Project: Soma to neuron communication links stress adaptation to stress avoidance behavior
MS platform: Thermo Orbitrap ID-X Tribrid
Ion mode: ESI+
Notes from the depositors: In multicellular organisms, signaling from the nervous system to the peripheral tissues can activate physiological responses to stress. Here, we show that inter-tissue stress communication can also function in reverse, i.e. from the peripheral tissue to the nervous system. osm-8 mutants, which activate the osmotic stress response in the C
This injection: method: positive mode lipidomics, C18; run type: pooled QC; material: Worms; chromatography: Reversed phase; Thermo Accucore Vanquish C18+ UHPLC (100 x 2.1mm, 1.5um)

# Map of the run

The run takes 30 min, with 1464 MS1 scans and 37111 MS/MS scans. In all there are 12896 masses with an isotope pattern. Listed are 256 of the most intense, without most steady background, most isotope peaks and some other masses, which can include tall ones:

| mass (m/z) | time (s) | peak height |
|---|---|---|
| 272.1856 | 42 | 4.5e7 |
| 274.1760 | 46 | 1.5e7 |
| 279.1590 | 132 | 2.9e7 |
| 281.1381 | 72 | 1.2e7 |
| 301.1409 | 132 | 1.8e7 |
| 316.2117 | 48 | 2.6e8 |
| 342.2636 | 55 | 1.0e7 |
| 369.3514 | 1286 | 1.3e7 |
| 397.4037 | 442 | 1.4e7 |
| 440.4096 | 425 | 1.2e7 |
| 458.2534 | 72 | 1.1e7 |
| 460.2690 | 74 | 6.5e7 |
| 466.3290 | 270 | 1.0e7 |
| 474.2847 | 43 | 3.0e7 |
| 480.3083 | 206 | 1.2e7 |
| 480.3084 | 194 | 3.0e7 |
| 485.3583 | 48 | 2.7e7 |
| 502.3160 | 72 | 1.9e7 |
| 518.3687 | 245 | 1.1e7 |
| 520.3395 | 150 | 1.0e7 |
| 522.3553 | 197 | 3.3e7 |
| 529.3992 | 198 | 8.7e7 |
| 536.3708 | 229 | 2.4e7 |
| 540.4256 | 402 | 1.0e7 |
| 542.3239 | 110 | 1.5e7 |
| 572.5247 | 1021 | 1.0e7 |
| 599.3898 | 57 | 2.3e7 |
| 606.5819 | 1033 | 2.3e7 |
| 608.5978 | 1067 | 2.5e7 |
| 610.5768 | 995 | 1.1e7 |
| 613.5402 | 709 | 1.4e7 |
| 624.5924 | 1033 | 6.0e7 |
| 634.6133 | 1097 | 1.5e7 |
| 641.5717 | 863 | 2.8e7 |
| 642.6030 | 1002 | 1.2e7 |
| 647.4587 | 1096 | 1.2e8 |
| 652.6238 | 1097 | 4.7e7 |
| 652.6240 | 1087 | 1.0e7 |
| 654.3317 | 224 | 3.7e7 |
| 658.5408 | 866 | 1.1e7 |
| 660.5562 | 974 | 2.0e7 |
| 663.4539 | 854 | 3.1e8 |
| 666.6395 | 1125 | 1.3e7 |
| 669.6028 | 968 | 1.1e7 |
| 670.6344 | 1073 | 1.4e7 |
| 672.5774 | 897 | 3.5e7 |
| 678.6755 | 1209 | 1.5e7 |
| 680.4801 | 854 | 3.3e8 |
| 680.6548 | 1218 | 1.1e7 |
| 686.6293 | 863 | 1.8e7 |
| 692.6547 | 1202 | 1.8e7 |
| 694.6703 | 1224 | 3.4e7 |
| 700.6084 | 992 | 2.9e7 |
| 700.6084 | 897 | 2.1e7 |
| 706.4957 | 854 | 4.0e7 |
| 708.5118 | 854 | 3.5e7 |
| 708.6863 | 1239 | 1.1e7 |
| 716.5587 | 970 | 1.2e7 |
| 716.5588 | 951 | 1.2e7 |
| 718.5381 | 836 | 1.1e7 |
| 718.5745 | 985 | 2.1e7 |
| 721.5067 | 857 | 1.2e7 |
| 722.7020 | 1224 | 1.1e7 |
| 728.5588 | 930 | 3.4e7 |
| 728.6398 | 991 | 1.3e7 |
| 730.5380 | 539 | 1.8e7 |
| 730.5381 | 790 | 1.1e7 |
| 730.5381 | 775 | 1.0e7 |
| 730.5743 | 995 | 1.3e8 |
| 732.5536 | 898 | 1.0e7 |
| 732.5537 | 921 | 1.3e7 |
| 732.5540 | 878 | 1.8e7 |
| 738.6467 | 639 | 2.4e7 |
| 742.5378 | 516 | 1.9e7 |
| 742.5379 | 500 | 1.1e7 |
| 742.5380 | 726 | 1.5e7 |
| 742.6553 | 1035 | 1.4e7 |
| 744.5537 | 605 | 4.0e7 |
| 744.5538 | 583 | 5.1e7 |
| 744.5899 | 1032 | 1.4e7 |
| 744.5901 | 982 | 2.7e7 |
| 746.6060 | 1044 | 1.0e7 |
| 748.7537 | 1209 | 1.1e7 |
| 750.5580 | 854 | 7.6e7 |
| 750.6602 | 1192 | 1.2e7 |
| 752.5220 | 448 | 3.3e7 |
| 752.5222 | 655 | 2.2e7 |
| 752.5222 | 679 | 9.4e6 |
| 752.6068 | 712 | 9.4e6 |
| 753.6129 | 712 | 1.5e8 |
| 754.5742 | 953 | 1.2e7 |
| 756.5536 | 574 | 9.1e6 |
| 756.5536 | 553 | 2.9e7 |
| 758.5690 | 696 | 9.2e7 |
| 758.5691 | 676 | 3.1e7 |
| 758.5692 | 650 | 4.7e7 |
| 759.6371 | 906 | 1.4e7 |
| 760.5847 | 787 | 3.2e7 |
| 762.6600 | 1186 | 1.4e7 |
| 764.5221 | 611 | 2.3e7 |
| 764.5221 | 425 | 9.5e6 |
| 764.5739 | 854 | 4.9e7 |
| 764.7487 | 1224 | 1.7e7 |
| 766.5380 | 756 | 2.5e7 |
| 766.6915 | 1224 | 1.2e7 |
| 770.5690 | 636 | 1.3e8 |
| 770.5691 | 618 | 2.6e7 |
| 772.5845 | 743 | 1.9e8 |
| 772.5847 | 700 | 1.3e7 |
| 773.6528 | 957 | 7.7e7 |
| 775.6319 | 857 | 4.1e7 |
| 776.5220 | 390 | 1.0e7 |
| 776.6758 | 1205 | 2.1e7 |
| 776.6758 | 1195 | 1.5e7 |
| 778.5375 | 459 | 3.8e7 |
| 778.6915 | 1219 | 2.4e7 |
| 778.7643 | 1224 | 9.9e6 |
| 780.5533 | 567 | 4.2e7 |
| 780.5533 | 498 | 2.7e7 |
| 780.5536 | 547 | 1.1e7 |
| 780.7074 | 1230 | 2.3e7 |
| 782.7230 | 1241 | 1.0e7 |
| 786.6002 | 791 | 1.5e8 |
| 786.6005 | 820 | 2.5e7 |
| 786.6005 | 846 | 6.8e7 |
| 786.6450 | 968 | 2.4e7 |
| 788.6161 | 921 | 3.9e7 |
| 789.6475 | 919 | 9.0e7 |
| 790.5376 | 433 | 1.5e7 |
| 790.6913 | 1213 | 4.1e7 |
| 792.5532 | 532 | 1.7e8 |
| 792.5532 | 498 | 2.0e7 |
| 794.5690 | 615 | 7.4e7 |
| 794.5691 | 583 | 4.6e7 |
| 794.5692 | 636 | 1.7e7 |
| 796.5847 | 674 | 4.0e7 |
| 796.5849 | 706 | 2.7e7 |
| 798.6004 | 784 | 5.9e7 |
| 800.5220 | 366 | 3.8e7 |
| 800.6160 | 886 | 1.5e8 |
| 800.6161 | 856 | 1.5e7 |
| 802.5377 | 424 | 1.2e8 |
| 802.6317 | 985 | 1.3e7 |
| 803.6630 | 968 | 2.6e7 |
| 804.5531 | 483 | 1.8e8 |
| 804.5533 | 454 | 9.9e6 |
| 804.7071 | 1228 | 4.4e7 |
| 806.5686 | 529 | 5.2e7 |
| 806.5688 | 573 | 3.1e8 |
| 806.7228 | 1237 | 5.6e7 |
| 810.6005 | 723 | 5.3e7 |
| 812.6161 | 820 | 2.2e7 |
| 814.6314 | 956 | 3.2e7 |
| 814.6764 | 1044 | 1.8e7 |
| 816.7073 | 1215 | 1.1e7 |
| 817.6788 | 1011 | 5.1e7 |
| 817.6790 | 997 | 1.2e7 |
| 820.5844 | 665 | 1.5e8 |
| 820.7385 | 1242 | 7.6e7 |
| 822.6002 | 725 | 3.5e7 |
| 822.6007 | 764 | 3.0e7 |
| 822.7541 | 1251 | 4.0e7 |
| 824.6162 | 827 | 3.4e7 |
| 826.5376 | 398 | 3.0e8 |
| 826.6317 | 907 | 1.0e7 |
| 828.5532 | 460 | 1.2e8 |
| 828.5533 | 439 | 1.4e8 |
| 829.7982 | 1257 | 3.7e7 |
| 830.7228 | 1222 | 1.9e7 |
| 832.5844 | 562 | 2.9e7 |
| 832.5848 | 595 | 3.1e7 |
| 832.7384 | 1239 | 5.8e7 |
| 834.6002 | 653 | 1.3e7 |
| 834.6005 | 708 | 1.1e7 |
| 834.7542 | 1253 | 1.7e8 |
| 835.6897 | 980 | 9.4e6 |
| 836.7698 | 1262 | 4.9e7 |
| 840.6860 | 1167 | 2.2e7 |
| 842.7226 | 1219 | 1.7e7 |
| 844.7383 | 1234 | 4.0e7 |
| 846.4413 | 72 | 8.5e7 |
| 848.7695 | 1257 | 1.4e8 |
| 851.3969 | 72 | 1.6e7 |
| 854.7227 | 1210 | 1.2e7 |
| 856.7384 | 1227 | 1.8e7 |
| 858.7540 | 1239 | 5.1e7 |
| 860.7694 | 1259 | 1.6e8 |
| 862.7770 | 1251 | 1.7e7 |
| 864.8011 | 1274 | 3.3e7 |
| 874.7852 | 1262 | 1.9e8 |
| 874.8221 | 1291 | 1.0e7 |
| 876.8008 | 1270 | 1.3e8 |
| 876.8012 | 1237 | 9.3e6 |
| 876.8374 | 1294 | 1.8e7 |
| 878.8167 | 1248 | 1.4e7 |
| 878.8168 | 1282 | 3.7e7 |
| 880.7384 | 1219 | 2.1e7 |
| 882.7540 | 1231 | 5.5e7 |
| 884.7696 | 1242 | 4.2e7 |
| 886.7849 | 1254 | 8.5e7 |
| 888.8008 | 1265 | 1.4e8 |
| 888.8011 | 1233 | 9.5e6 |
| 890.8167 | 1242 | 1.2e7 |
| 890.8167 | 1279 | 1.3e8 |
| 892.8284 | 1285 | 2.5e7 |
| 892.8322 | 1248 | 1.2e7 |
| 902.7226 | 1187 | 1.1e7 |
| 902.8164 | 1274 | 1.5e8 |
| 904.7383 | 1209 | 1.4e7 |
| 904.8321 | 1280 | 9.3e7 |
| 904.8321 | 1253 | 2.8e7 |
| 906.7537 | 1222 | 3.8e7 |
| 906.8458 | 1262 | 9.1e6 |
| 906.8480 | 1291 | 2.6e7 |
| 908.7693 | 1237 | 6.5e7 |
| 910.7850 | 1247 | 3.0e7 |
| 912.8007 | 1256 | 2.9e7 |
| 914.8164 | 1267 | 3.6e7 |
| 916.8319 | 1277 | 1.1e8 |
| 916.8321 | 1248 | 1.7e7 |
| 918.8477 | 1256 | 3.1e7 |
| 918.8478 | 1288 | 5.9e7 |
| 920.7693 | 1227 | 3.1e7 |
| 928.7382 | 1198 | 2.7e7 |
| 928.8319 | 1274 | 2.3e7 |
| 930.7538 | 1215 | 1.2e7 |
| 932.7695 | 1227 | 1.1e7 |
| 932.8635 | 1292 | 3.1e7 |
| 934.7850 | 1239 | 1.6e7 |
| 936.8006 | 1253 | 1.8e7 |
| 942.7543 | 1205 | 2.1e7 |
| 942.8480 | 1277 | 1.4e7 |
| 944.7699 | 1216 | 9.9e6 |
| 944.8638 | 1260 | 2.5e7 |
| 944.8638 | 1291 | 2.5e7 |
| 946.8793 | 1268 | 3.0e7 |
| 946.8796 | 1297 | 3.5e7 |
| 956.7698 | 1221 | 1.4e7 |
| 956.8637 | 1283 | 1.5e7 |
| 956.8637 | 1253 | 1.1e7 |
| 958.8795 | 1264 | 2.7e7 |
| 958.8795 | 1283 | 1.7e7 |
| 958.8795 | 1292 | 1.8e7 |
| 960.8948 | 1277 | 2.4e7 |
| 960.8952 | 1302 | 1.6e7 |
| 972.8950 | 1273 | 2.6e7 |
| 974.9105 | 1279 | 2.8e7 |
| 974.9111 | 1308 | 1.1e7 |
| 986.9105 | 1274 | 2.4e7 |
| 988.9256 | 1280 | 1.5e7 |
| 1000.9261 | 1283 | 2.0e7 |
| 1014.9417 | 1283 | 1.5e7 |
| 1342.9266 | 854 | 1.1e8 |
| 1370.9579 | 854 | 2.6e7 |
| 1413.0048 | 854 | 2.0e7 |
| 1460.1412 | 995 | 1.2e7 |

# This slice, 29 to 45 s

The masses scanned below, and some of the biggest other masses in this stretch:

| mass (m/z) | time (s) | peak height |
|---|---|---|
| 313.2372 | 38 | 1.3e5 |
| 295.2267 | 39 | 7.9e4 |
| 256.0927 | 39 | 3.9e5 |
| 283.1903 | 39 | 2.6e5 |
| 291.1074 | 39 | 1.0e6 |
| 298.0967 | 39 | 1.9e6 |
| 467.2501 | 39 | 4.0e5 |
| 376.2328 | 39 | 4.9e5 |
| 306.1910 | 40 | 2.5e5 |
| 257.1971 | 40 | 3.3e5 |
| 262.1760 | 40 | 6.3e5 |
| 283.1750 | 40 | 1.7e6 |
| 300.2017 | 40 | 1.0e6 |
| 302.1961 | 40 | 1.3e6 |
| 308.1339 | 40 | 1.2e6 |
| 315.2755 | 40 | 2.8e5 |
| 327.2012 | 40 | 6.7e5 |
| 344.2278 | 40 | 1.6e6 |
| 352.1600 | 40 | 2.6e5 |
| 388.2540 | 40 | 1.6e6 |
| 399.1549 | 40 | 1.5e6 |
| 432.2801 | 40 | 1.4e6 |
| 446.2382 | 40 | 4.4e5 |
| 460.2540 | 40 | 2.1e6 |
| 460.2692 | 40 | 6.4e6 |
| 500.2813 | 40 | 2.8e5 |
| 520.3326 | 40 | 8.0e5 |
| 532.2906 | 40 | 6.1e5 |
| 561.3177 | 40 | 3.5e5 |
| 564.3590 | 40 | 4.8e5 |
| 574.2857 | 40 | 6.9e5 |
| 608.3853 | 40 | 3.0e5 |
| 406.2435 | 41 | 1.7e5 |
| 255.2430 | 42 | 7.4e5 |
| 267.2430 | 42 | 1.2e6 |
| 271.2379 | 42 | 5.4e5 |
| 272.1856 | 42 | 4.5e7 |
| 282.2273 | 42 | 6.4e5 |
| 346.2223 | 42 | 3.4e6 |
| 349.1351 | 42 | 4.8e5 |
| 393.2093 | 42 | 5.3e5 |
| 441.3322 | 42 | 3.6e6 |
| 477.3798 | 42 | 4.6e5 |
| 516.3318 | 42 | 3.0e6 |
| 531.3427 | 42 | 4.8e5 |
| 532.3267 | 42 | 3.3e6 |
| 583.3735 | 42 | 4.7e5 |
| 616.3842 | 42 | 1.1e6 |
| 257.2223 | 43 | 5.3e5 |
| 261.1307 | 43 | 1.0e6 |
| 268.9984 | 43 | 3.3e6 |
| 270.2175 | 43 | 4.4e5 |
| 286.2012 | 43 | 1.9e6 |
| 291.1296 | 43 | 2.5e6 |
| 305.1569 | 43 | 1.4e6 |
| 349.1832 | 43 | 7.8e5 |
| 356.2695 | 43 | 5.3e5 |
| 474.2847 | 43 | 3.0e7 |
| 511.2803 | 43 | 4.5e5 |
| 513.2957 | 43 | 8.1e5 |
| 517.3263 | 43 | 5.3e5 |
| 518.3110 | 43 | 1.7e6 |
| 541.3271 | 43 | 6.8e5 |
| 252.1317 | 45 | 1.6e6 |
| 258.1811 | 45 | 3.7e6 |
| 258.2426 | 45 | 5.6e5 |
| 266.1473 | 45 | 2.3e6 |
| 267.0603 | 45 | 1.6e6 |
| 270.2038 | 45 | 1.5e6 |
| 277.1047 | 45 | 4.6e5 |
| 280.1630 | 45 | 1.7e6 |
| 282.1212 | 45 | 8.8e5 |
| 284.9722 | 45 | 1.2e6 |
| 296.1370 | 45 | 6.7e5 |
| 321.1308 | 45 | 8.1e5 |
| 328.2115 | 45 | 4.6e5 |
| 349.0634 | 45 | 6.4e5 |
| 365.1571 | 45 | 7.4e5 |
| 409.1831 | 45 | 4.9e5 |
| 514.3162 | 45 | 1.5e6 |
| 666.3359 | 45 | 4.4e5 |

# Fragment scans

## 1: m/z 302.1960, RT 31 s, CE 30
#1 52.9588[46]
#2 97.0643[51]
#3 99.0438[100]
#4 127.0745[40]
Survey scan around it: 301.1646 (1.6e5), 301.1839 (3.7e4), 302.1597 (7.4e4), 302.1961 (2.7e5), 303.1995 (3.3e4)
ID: Composition C15H28NO5+; not identified further. (p = 0.97).
Fragment ions: 127.0745: C7H11O2+ loss of C8H17NO3 | 99.0438: C5H7O2+ | 97.0643: C6H9O+

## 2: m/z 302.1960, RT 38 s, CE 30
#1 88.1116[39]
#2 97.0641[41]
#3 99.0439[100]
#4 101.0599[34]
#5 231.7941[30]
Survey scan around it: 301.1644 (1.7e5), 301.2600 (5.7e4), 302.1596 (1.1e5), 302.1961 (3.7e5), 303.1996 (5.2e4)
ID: Composition C15H28NO5+; not identified further. (p = 0.97).
Fragment ions: 101.0599: C5H9O2+ | 99.0439: C5H7O2+ | 97.0641: C6H9O+ | 88.1116: C5H14N+

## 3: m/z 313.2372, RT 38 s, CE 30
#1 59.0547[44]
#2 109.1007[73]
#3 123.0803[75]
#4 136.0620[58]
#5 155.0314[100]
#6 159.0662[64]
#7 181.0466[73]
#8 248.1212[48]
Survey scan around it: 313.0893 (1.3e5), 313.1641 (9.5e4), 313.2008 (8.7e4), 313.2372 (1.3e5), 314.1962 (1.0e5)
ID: Tentative composition C18H33O4+. This scan alone may not settle the call. The spectrum may be mixed.

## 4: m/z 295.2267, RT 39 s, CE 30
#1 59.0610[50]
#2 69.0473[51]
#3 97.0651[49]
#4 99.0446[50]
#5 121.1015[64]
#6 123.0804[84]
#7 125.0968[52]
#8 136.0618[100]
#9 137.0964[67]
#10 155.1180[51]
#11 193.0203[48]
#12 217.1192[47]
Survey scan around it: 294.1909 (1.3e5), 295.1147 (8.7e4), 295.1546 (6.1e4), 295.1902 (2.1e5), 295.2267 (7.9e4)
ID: Tentative composition C18H31O3+. (p = 0.68) The spectrum may be mixed.
Fragment ions: 137.0964: C9H13O+ loss of C9H18O2 | 125.0968: C8H13O+ loss of C10H18O2 | 123.0804: C8H11O+ loss of C10H20O2 | 121.1015: C9H13+ loss of C9H18O3 | 99.0446: C5H7O2+ loss of C13H24O | 97.0651: C6H9O+ loss of C12H22O2

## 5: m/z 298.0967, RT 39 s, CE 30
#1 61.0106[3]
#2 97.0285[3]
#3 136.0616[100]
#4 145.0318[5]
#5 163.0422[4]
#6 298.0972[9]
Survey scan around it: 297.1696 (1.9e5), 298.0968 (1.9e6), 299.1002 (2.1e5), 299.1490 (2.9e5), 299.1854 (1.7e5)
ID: Putatively 5'-methylthioadenosine (C11H15N5O3S, [M+H]+): CSCC1OC(n2cnc3c(N)ncnc32)C(O)C1O. Compound class: Nucleosides, nucleotides, and analogues / 5-deoxyribonucleosides.
Fragment ions: 298.0972: precursor | 163.0422: C6H11O3S+ from *C1OC(CSC)C(O)C1O | 145.0318: C6H9O2S+ loss of C5H7N5O | 136.0616: C5H6N5+ protonated adenine | 97.0285: C5H5O2+ | 61.0106: C2H5S+

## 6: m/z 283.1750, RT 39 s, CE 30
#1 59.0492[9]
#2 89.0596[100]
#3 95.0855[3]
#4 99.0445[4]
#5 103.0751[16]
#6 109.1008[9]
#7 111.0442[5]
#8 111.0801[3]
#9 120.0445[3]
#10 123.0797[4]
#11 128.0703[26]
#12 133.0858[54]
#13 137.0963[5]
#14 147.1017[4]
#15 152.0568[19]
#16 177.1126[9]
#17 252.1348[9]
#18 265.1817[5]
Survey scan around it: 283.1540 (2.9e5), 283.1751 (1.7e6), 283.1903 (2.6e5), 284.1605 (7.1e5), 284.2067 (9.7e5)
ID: Tentatively Hexaethylene glycol, OCCOCCOCCOCCOCCOCCO or a related isomer (C12H26O7, [M+H]+). (p = 0.61).
Fragment ions: 177.1126: C8H17O4+ loss of C4H10O3 | 147.1017: C7H15O3+ loss of C5H12O4 | 137.0963: C9H13O+ | 133.0858: C6H13O3+ loss of C6H14O4 | 123.0797: C8H11O+ | 111.0442: C6H7O2+ | 109.1008: C8H13+ | 103.0751: C5H11O2+ loss of C7H16O5 | 89.0596: C4H9O2+ loss of C8H18O5 | 59.0492: C3H7O+
Possible structures for C12H26O7 [M+H]+ (probability): Hexaethylene glycol, OCCOCCOCCOCCOCCOCCO: 44% | not listed: 56%

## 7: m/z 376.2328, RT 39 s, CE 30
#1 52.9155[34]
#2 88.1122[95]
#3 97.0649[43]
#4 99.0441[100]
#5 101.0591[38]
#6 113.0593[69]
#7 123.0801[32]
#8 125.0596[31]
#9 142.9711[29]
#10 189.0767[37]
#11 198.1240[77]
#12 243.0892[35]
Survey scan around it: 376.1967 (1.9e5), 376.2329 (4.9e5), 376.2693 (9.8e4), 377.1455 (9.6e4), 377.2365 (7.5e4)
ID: Tentative composition C18H34NO7+. This scan alone may not settle the call. (p = 0.80).
Fragment ions: 125.0596: C7H9O2+ | 123.0801: C8H11O+ | 113.0593: C6H9O2+ | 101.0591: C5H9O2+ | 99.0441: C5H7O2+ | 97.0649: C6H9O+ | 88.1122: C5H14N+

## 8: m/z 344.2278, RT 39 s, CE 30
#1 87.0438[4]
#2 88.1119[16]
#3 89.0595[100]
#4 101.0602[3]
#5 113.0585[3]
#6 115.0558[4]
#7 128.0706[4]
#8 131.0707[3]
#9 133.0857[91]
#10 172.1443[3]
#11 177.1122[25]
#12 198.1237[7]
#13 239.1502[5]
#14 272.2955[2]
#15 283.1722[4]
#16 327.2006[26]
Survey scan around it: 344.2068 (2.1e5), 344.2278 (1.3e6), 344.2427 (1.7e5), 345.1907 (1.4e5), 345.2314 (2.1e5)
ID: Best structure, with high confidence: heptaethylene glycol, OCCOCCOCCOCCOCCOCCOCCO (C14H30O8, [M+NH4]+). (p = 0.94). Class: Organooxygen compounds.
Fragment ions: 327.2006: C14H31O8+ loss of NH3 | 177.1122: C8H17O4+ from *CCOCCOCCOCCO | 133.0857: C6H13O3+ from *CCOCCOCCO | 89.0595: C4H9O2+ from *CCOCCO | 87.0438: C4H7O2+
Possible structures for C14H30O8 [M+NH4]+ (probability): heptaethylene glycol, OCCOCCOCCOCCOCCOCCOCCO: 94% | not listed: 6%

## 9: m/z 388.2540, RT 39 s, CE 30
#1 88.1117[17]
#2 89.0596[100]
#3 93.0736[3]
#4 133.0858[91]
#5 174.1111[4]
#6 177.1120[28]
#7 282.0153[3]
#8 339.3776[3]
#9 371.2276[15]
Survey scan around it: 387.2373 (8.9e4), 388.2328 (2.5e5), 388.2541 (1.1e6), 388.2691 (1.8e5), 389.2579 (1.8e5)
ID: [M+NH4]+ of C16H34O9, probably Octaethylene glycol, OCCOCCOCCOCCOCCOCCOCCOCCO. (p = 0.89). Class: Organooxygen compounds.
Fragment ions: 371.2276: C16H35O9+ loss of NH3 | 177.1120: C8H17O4+ from *CCOCCOCCOCCO | 133.0858: C6H13O3+ from *CCOCCOCCO | 89.0596: C4H9O2+ from *CCOCCO
Possible structures for C16H34O9 [M+NH4]+ (probability): Octaethylene glycol, OCCOCCOCCOCCOCCOCCOCCOCCO: 89% | not listed: 11%

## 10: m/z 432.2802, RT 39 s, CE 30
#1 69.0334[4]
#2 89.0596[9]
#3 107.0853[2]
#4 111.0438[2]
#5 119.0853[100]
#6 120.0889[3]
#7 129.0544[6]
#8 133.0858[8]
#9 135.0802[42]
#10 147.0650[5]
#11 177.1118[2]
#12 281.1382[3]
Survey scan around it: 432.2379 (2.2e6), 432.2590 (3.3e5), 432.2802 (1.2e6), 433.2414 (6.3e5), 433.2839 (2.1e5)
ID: [M+NH4]+ of C18H38O10, probably Nonaethylene glycol, OCCOCCOCCOCCOCCOCCOCCOCCOCCO. (p = 0.85) Class: Organooxygen compounds. This scan alone may not settle the call. The spectrum may be mixed.
Fragment ions: 147.0650: C6H11O4+ | 135.0802: C9H11O+ | 133.0858: C6H13O3+ from *CCOCCOCCO | 129.0544: C6H9O3+ | 119.0853: C9H11+ | 89.0596: C4H9O2+ from *CCOCCO
Possible structures for C18H38O10 [M+NH4]+ (probability): Nonaethylene glycol, OCCOCCOCCOCCOCCOCCOCCOCCOCCO: 85% | not listed: 15%

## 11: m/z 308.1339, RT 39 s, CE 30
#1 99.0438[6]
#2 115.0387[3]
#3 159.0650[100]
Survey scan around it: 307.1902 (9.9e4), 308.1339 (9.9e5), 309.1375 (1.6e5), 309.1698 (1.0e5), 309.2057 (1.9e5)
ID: Likely formula C12H18O8 ([M+NH4]+, ion C12H22NO8+). (p = 0.99).
Fragment ions: 159.0650: C7H11O4+ loss of C5H11NO4 | 99.0438: C5H7O2+
Possible structures for C12H18O8 [M+NH4]+ (probability): 2,3-diacetyloxypropyl 2-acetyloxypropanoate, CC(=O)OCC(COC(=O)C(C)OC(C)=O)OC(C)=O: 11% | 2-(3-acetyloxypropanoyloxy)ethyl 3-acetyloxypropanoate, CC(=O)OCCC(=O)OCCOC(=O)CCOC(C)=O: 8% | CC(=O)OCC(COC(C)=O)OC(=O)C(C)OC(C)=O (in silico): 3% | 5-(1,3-diacetyloxypropan-2-yloxy)-5-oxopentanoic acid, CC(=O)OCC(COC(C)=O)OC(=O)CCCC(=O)O: 3% | not listed: 75%

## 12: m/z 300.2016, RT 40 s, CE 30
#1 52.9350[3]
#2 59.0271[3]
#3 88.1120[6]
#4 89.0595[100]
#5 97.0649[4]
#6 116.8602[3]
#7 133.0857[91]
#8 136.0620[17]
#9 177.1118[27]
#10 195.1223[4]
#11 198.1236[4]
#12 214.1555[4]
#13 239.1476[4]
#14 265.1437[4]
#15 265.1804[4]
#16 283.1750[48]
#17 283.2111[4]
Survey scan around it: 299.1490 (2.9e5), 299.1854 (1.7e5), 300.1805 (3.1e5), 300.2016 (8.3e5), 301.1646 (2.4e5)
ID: Appears at about the same time as scan 6, and together they fit one molecule, C12H26O7, as [M+H]+ there and [M+NH4]+ here. Best structure, with high confidence: Hexaethylene glycol, OCCOCCOCCOCCOCCOCCO (C12H26O7, [M+NH4]+). (p = 0.92). Class: Organooxygen compounds.
Fragment ions: 283.1750: C12H27O7+ loss of NH3 | 239.1476: C10H23O6+ from *OCCOCCOCCOCCOCCO | 133.0857: C6H13O3+ from *CCOCCOCCO | 89.0595: C4H9O2+ from *CCOCCO
Possible structures for C12H26O7 [M+NH4]+ (probability): Hexaethylene glycol, OCCOCCOCCOCCOCCOCCO: 92% | not listed: 8%

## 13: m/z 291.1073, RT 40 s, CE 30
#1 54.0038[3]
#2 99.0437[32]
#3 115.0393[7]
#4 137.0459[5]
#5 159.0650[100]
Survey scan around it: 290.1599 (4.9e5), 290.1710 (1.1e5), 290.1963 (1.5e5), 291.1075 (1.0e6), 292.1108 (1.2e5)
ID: Appears at about the same time as scan 11, and together they fit one molecule, C12H18O8, as [M+NH4]+ there and [M+H]+ here. That would make the ion C12H19O8+.
Fragment ions: 159.0650: C7H11O4+ loss of C5H8O4 | 115.0393: C5H7O3+ loss of C7H12O5 | 99.0437: C5H7O2+ loss of C7H12O6

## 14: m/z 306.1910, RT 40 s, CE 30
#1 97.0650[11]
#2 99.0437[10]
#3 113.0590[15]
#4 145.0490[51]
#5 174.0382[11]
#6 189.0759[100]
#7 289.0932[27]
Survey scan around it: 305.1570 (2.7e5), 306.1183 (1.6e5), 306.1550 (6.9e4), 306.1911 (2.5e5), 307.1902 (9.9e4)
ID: Composition C14H28NO6+; not identified further. (p = 0.93).
Fragment ions: 189.0759: C8H13O5+ loss of C6H15NO | 145.0490: C6H9O4+ loss of C8H19NO2 | 113.0590: C6H9O2+ loss of C8H19NO4 | 99.0437: C5H7O2+ | 97.0650: C6H9O+

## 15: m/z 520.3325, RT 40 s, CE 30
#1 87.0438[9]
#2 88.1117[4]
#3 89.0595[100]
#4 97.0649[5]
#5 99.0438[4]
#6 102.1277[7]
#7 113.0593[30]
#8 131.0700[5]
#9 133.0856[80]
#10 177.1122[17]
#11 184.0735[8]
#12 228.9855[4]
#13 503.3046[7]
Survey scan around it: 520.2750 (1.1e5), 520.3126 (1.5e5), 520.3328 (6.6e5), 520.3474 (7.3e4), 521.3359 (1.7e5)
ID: Composition C22H50NO12+; not identified further. (p = 0.98). Class: Organooxygen compounds.
Fragment ions: 503.3046: C22H47O12+ loss of NH3 | 177.1122: C8H17O4+ | 133.0856: C6H13O3+ | 131.0700: C6H11O3+ | 113.0593: C6H9O2+ | 99.0438: C5H7O2+ | 97.0649: C6H9O+ | 89.0595: C4H9O2+ | 87.0438: C4H7O2+

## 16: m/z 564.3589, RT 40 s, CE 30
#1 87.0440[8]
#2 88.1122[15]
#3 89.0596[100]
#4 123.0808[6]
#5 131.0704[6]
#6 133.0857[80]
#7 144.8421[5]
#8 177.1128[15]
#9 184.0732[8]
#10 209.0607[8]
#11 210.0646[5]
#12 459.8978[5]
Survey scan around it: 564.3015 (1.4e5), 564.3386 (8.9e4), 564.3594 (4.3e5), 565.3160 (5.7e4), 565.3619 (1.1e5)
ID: Best structure, with high confidence: dodecaethylene glycol, OCCOCCOCCOCCOCCOCCOCCOCCOCCOCCOCCOCCO (C24H50O13, [M+NH4]+). (p = 0.95). Class: Organooxygen compounds.
Fragment ions: 177.1128: C8H17O4+ from *CCOCCOCCOCCO | 133.0857: C6H13O3+ from *CCOCCOCCO | 131.0704: C6H11O3+ | 123.0808: C8H11O+ | 89.0596: C4H9O2+ from *CCOCCO | 87.0440: C4H7O2+
Possible structures for C24H50O13 [M+NH4]+ (probability): dodecaethylene glycol, OCCOCCOCCOCCOCCOCCOCCOCCOCCOCCOCCOCCO: 95% | not listed: 5%

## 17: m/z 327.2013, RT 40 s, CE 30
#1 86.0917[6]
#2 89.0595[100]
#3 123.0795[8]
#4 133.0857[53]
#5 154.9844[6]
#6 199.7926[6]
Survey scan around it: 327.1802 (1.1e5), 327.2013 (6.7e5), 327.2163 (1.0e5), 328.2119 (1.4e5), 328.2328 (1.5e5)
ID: Elutes with scan 8, and together they fit one molecule, C14H30O8, as [M+NH4]+ there and [M+H]+ here. [M+H]+ of C14H30O8, probably heptaethylene glycol, OCCOCCOCCOCCOCCOCCOCCO. (p = 0.89). Class: Organooxygen compounds.
Fragment ions: 133.0857: C6H13O3+ from *CCOCCOCCO | 123.0795: C8H11O+ | 89.0595: C4H9O2+ from *CCOCCO
Possible structures for C14H30O8 [M+H]+ (probability): heptaethylene glycol, OCCOCCOCCOCCOCCOCCOCCO: 89% | not listed: 11%

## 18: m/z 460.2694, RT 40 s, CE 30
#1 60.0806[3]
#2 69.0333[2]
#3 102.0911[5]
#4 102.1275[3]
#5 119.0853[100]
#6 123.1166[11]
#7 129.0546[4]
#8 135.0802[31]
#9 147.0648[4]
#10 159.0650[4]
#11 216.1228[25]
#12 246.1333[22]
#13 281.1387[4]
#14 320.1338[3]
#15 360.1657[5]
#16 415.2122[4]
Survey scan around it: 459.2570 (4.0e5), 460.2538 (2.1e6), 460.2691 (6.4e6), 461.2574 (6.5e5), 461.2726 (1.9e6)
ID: Candidate ion formulas, none certain: C26H38NO6+, score 0.84. Under C26H38NO6+: assigned ions: 246.1333 C11H20NO5+, 216.1228 C10H18NO4+, 159.0650 C7H11O4+, 135.0802 C9H11O+, 129.0546 C6H9O3+, 123.1166 C9H15+, 119.0853 C9H11+, 102.0911 C5H12NO+. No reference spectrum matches.

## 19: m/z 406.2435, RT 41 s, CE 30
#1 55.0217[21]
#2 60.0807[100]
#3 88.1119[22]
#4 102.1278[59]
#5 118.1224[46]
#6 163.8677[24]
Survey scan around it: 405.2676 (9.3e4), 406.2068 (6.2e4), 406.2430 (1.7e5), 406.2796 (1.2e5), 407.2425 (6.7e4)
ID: Tentative composition C19H36NO8+. This scan alone may not settle the call. (p = 0.71) The spectrum may be mixed.
Fragment ions: 118.1224: C6H16NO+ | 102.1278: C6H16N+ | 88.1119: C5H14N+ | 60.0807: C3H10N+

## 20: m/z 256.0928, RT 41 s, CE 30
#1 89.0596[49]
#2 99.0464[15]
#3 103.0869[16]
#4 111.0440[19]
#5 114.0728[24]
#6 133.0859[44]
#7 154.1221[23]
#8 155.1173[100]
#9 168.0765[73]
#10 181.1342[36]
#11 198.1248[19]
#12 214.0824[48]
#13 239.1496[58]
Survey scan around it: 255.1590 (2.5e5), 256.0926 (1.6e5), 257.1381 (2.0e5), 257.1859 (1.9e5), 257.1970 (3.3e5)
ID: Composition C10H14N3O5+; not identified further. This scan alone may not settle the call. The spectrum may be mixed.

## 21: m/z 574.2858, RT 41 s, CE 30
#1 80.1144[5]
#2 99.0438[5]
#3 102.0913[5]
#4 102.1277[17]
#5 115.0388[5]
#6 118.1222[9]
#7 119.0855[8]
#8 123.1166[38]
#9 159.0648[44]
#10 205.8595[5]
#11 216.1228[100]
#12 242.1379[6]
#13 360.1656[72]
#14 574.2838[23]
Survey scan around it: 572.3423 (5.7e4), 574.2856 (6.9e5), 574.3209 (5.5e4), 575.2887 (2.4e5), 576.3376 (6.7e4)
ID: Tentative composition C27H44NO12+. (p = 0.78).
Fragment ions: 574.2838: precursor | 360.1656: C16H26NO8+ | 242.1379: C12H20NO4+ | 216.1228: C10H18NO4+ | 159.0648: C7H11O4+ | 123.1166: C9H15+ | 119.0855: C9H11+ | 118.1222: C6H16NO+ | 115.0388: C5H7O3+ | 102.1277: C6H16N+ | 102.0913: C5H12NO+ | 99.0438: C5H7O2+

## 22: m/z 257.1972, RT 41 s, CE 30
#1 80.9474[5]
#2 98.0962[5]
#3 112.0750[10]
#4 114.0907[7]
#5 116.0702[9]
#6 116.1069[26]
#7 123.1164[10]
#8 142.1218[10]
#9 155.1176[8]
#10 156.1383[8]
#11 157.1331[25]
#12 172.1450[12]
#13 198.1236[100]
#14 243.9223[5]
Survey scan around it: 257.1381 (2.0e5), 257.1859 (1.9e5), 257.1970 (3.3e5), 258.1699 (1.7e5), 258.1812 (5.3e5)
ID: Likely formula C12H24N4O2 ([M+H]+, ion C12H25N4O2+). (p = 0.74) The spectrum may be mixed.
Fragment ions: 198.1236: C9H16N3O2+ loss of C3H9N | 172.1450: C8H18N3O+ loss of C4H7NO | 157.1331: C8H17N2O+ loss of C4H8N2O | 156.1383: C9H18NO+ loss of C3H7N3O | 155.1176: C8H15N2O+ loss of C4H10N2O | 142.1218: C8H16NO+ loss of C4H9N3O | 123.1164: C9H15+ loss of C3H10N4O2 | 116.1069: C6H14NO+ loss of C6H11N3O | 116.0702: C5H10NO2+ loss of C7H15N3 | 114.0907: C6H12NO+ loss of C6H13N3O | 112.0750: C6H10NO+ loss of C6H15N3O | 98.0962: C6H12N+ loss of C6H13N3O2

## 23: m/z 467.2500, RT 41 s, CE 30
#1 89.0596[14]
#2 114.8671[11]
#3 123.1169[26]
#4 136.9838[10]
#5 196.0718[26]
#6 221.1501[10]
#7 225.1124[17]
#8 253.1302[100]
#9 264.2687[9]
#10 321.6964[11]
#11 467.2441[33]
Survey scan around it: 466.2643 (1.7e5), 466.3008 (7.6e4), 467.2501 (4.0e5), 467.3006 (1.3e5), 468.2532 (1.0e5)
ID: Candidate ion formulas, none certain: C22H35N4O7+, score 0.51. If right, neutral C22H34N4O7, [M+H]+. Under C22H35N4O7+: fragments: 221.1501 C9H21N2O4+, 196.0718 C8H10N3O3+, 123.1169 C9H15+, 89.0596 C4H9O2+. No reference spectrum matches.

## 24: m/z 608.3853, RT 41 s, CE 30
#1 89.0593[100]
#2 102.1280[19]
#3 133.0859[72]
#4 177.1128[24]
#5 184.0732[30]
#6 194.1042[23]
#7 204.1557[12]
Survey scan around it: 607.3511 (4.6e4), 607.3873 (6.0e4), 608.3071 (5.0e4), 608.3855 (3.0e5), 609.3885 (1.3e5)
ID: Low-mass fragments fit 133.0859 C6H13O3+, 89.0593 C4H9O2+. No formula scored well. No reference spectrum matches.

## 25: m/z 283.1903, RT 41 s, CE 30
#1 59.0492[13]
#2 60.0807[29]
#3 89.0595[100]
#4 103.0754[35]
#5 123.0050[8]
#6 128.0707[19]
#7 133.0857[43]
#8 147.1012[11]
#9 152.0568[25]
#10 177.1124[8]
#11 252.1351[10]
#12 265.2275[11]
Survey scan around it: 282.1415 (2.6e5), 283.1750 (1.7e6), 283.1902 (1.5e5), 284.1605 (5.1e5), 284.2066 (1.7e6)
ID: Tentative composition C16H27O4+. This scan alone may not settle the call. (p = 0.78) The spectrum may be mixed.
Fragment ions: 147.1012: C7H15O3+ loss of C9H12O | 103.0754: C5H11O2+ loss of C11H16O2 | 59.0492: C3H7O+

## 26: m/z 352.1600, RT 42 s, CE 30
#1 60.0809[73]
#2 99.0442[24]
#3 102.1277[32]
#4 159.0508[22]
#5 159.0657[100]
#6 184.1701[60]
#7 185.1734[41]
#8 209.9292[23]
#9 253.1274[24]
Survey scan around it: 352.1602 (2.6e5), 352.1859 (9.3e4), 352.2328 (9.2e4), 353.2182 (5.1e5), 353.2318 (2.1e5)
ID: Composition C14H26NO9+; not identified further. (p = 0.94).
Fragment ions: 253.1274: C10H21O7+ loss of C4H5NO2 | 184.1701: C11H22NO+ loss of C3H4O8 | 159.0657: C7H11O4+ loss of C7H15NO5 | 99.0442: C5H7O2+

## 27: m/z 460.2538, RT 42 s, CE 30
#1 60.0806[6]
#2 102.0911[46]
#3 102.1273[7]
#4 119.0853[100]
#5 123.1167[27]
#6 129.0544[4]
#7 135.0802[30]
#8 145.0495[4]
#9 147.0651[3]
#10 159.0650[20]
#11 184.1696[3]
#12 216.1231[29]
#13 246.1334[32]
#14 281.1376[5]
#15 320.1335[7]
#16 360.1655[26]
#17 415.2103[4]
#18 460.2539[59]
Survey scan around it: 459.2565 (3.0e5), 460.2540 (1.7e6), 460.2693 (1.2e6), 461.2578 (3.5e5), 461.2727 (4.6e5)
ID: Formula only (level 4): ion C22H38NO9+; adduct uncertain.
Fragment ions: 460.2539: precursor | 360.1655: C16H26NO8+ loss of C6H12O | 320.1335: C13H22NO8+ loss of C9H16O | 281.1376: C15H21O5+ loss of C7H17NO4 | 246.1334: C11H20NO5+ | 216.1231: C10H18NO4+ | 159.0650: C7H11O4+ | 135.0802: C9H11O+ | 129.0544: C6H9O3+ | 123.1167: C9H15+ | 119.0853: C9H11+

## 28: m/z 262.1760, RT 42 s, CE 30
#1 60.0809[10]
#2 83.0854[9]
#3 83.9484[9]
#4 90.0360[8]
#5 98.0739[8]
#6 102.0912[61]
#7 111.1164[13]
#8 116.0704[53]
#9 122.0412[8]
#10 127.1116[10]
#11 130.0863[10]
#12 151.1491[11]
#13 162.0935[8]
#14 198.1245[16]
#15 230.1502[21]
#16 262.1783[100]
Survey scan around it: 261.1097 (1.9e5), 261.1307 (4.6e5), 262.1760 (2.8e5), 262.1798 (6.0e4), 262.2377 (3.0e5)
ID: Losses from the precursor: CH4O to 230.1502. Candidate ion formulas, none certain: C11H24N3O4+, score 0.73. Under C11H24N3O4+: fragment formulas: 230.1502 C10H20N3O3+, 130.0863 C6H12NO2+, 127.1116 C8H15O+, 116.0704 C5H10NO2+, 111.1164 C8H15+, 102.0912 C5H12NO+, 83.0854 C6H11+, 60.0809 C3H10N+. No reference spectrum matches. The spectrum may be mixed.

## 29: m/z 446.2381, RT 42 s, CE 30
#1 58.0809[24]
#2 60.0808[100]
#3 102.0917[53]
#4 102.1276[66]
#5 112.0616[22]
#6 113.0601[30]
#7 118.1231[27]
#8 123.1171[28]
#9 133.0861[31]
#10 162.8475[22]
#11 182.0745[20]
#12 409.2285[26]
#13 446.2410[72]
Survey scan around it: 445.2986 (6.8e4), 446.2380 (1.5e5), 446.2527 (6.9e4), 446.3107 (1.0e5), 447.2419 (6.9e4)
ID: Low-mass fragments fit 133.0861 C6H13O3+, 123.1171 C9H15+, 102.1276 C6H16N+, 60.0808 C3H10N+. No formula scored well. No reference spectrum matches. The spectrum may be mixed.

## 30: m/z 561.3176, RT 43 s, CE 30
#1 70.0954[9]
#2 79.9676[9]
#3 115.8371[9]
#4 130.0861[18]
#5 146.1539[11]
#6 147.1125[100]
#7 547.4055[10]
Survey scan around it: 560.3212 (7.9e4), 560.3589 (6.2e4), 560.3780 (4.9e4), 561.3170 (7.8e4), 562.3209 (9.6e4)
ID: Low-mass fragments fit 147.1125 C6H15N2O2+, 146.1539 C8H20NO+, 130.0861 C6H12NO2+. No formula scored well. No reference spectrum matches.

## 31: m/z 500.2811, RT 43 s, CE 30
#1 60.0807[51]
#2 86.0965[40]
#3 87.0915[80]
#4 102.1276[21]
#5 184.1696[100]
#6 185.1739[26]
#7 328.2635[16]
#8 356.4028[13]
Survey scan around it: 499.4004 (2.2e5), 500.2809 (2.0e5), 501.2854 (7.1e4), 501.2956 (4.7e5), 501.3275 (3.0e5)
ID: Low-mass fragments fit 102.1276 C6H16N+, 87.0915 C4H11N2+, 86.0965 C5H12N+, 60.0807 C3H10N+. No formula scored well. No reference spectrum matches.

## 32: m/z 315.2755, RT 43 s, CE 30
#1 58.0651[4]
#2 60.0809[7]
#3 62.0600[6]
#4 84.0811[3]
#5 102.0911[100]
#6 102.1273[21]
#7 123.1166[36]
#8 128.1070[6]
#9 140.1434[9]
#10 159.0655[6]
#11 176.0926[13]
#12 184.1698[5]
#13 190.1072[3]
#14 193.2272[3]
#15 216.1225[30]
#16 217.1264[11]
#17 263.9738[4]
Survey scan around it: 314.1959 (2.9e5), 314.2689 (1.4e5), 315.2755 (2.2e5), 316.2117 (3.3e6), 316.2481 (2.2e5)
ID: Low-mass fragments fit 140.1434 C9H18N+, 128.1070 C7H14NO+, 123.1166 C9H15+, 102.1273 C6H16N+, 102.0911 C5H12NO+, 62.0600 C2H8NO+, 60.0809 C3H10N+. No formula scored well. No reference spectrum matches.

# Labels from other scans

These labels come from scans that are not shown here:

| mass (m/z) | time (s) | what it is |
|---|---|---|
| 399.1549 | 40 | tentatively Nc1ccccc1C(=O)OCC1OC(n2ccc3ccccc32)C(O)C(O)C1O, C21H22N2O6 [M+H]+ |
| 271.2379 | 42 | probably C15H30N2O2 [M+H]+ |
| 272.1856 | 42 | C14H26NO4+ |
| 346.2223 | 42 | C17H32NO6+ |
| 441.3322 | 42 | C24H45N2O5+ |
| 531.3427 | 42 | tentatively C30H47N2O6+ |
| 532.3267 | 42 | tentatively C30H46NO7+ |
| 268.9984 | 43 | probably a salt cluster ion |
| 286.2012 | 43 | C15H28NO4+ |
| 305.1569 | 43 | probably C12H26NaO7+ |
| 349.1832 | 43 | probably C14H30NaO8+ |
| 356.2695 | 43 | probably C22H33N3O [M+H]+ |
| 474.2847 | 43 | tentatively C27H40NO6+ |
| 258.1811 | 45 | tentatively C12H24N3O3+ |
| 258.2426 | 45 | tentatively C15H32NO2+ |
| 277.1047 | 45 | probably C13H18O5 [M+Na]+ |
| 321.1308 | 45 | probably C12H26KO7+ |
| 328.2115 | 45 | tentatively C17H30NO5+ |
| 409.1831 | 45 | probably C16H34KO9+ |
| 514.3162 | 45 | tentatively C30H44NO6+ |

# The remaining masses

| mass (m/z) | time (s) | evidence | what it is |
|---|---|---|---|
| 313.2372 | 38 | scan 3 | tentatively C18H33O4+ (the spectrum may be mixed) |
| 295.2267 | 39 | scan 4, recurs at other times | tentatively C18H31O3+ (the spectrum may be mixed) (perhaps background, or a peak's tail) |
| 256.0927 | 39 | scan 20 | probably C10H14N3O5+ (the spectrum may be mixed) |
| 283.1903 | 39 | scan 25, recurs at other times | tentatively C16H27O4+ (the spectrum may be mixed) (perhaps background, or a peak's tail) |
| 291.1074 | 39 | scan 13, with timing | probably [M+H]+ of the molecule that gives 308.1339 (C12H18O8) |
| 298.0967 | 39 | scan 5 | putatively 5'-methylthioadenosine, C11H15N5O3S [M+H]+ |
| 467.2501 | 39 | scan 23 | no label |
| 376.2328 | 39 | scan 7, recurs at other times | tentatively C18H34NO7+ (perhaps background, or a peak's tail) |
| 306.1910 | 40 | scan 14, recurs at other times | C14H28NO6+ (perhaps background, or a peak's tail) |
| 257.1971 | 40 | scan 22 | probably C12H24N4O2 [M+H]+ (the spectrum may be mixed) |
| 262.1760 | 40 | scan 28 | no label |
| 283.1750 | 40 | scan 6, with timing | probably [M+H]+ of the molecule that gives 300.2017 (Hexaethylene glycol), usually a lab contaminant |
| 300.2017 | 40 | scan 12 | Hexaethylene glycol, C12H26O7 [M+NH4]+, usually a lab contaminant |
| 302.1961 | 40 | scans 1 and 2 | C15H28NO5+ |
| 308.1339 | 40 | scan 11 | probably C12H18O8 [M+NH4]+ |
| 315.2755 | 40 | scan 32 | no label |
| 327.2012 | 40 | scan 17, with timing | probably [M+H]+ of the molecule that gives 344.2278 (heptaethylene glycol), usually a lab contaminant |
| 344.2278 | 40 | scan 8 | heptaethylene glycol, C14H30O8 [M+NH4]+, usually a lab contaminant |
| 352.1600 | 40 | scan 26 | C14H26NO9+ |
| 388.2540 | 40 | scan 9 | likely Octaethylene glycol, C16H34O9 [M+NH4]+, usually a lab contaminant |
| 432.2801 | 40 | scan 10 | likely Nonaethylene glycol, C18H38O10 [M+NH4]+ (the spectrum may be mixed), usually a lab contaminant |
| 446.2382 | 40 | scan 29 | no label |
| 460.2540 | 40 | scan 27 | C22H38NO9+ |
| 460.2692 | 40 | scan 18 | no label |
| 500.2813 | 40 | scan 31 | no label |
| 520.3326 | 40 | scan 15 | C22H50NO12+ |
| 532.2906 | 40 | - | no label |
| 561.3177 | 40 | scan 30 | no label |
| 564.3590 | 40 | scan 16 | dodecaethylene glycol, C24H50O13 [M+NH4]+, usually a lab contaminant |
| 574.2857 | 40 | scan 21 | tentatively C27H44NO12+ |
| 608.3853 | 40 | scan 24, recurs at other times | no label (perhaps background, or a peak's tail) |
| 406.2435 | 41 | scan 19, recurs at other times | tentatively C19H36NO8+ (the spectrum may be mixed) (perhaps background, or a peak's tail) |
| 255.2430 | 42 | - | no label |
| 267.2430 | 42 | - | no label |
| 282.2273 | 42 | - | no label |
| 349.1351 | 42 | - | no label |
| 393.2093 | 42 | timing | probably [M+Na]+ of the molecule that gives 388.2540 (likely Octaethylene glycol), usually a lab contaminant |
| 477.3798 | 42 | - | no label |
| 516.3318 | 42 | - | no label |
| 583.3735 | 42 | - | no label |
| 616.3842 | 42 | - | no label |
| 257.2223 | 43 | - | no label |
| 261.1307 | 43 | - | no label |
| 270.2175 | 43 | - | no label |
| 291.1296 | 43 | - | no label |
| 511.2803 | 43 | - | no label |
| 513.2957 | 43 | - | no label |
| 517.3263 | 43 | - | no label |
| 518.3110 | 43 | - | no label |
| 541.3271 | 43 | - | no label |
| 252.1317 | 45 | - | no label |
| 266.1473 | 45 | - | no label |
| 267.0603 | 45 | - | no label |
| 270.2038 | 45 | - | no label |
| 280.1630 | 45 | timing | probably [M+Na]+ of the molecule that gives 258.1811 (tentatively C12H23N3O3) |
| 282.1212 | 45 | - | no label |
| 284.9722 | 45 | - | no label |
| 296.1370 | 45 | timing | probably [M+K]+ of the molecule that gives 258.1811 (tentatively C12H23N3O3) |
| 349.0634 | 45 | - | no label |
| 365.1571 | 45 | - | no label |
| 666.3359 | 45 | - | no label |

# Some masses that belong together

- At 40 s, 2 masses probably come from one molecule, heptaethylene glycol (C14H30O8), usually a lab contaminant: 344.2278 [M+NH4]+ and 327.2012 [M+H]+.
- At 40 s, 2 masses probably come from one molecule, likely Octaethylene glycol (C16H34O9), usually a lab contaminant: 388.2540 [M+NH4]+ and 393.2093 [M+Na]+.
- At 40 s, 2 masses probably come from one molecule, Hexaethylene glycol (C12H26O7), usually a lab contaminant: 300.2017 [M+NH4]+ and 283.1750 [M+H]+.
- At 40 s, 2 masses probably come from one molecule, C12H18O8: 308.1339 [M+NH4]+ and 291.1074 [M+H]+.
- At 45 s, 3 masses probably come from one molecule, C12H23N3O3: 258.1811 [M+H]+, 280.1630 [M+Na]+ and 296.1370 [M+K]+.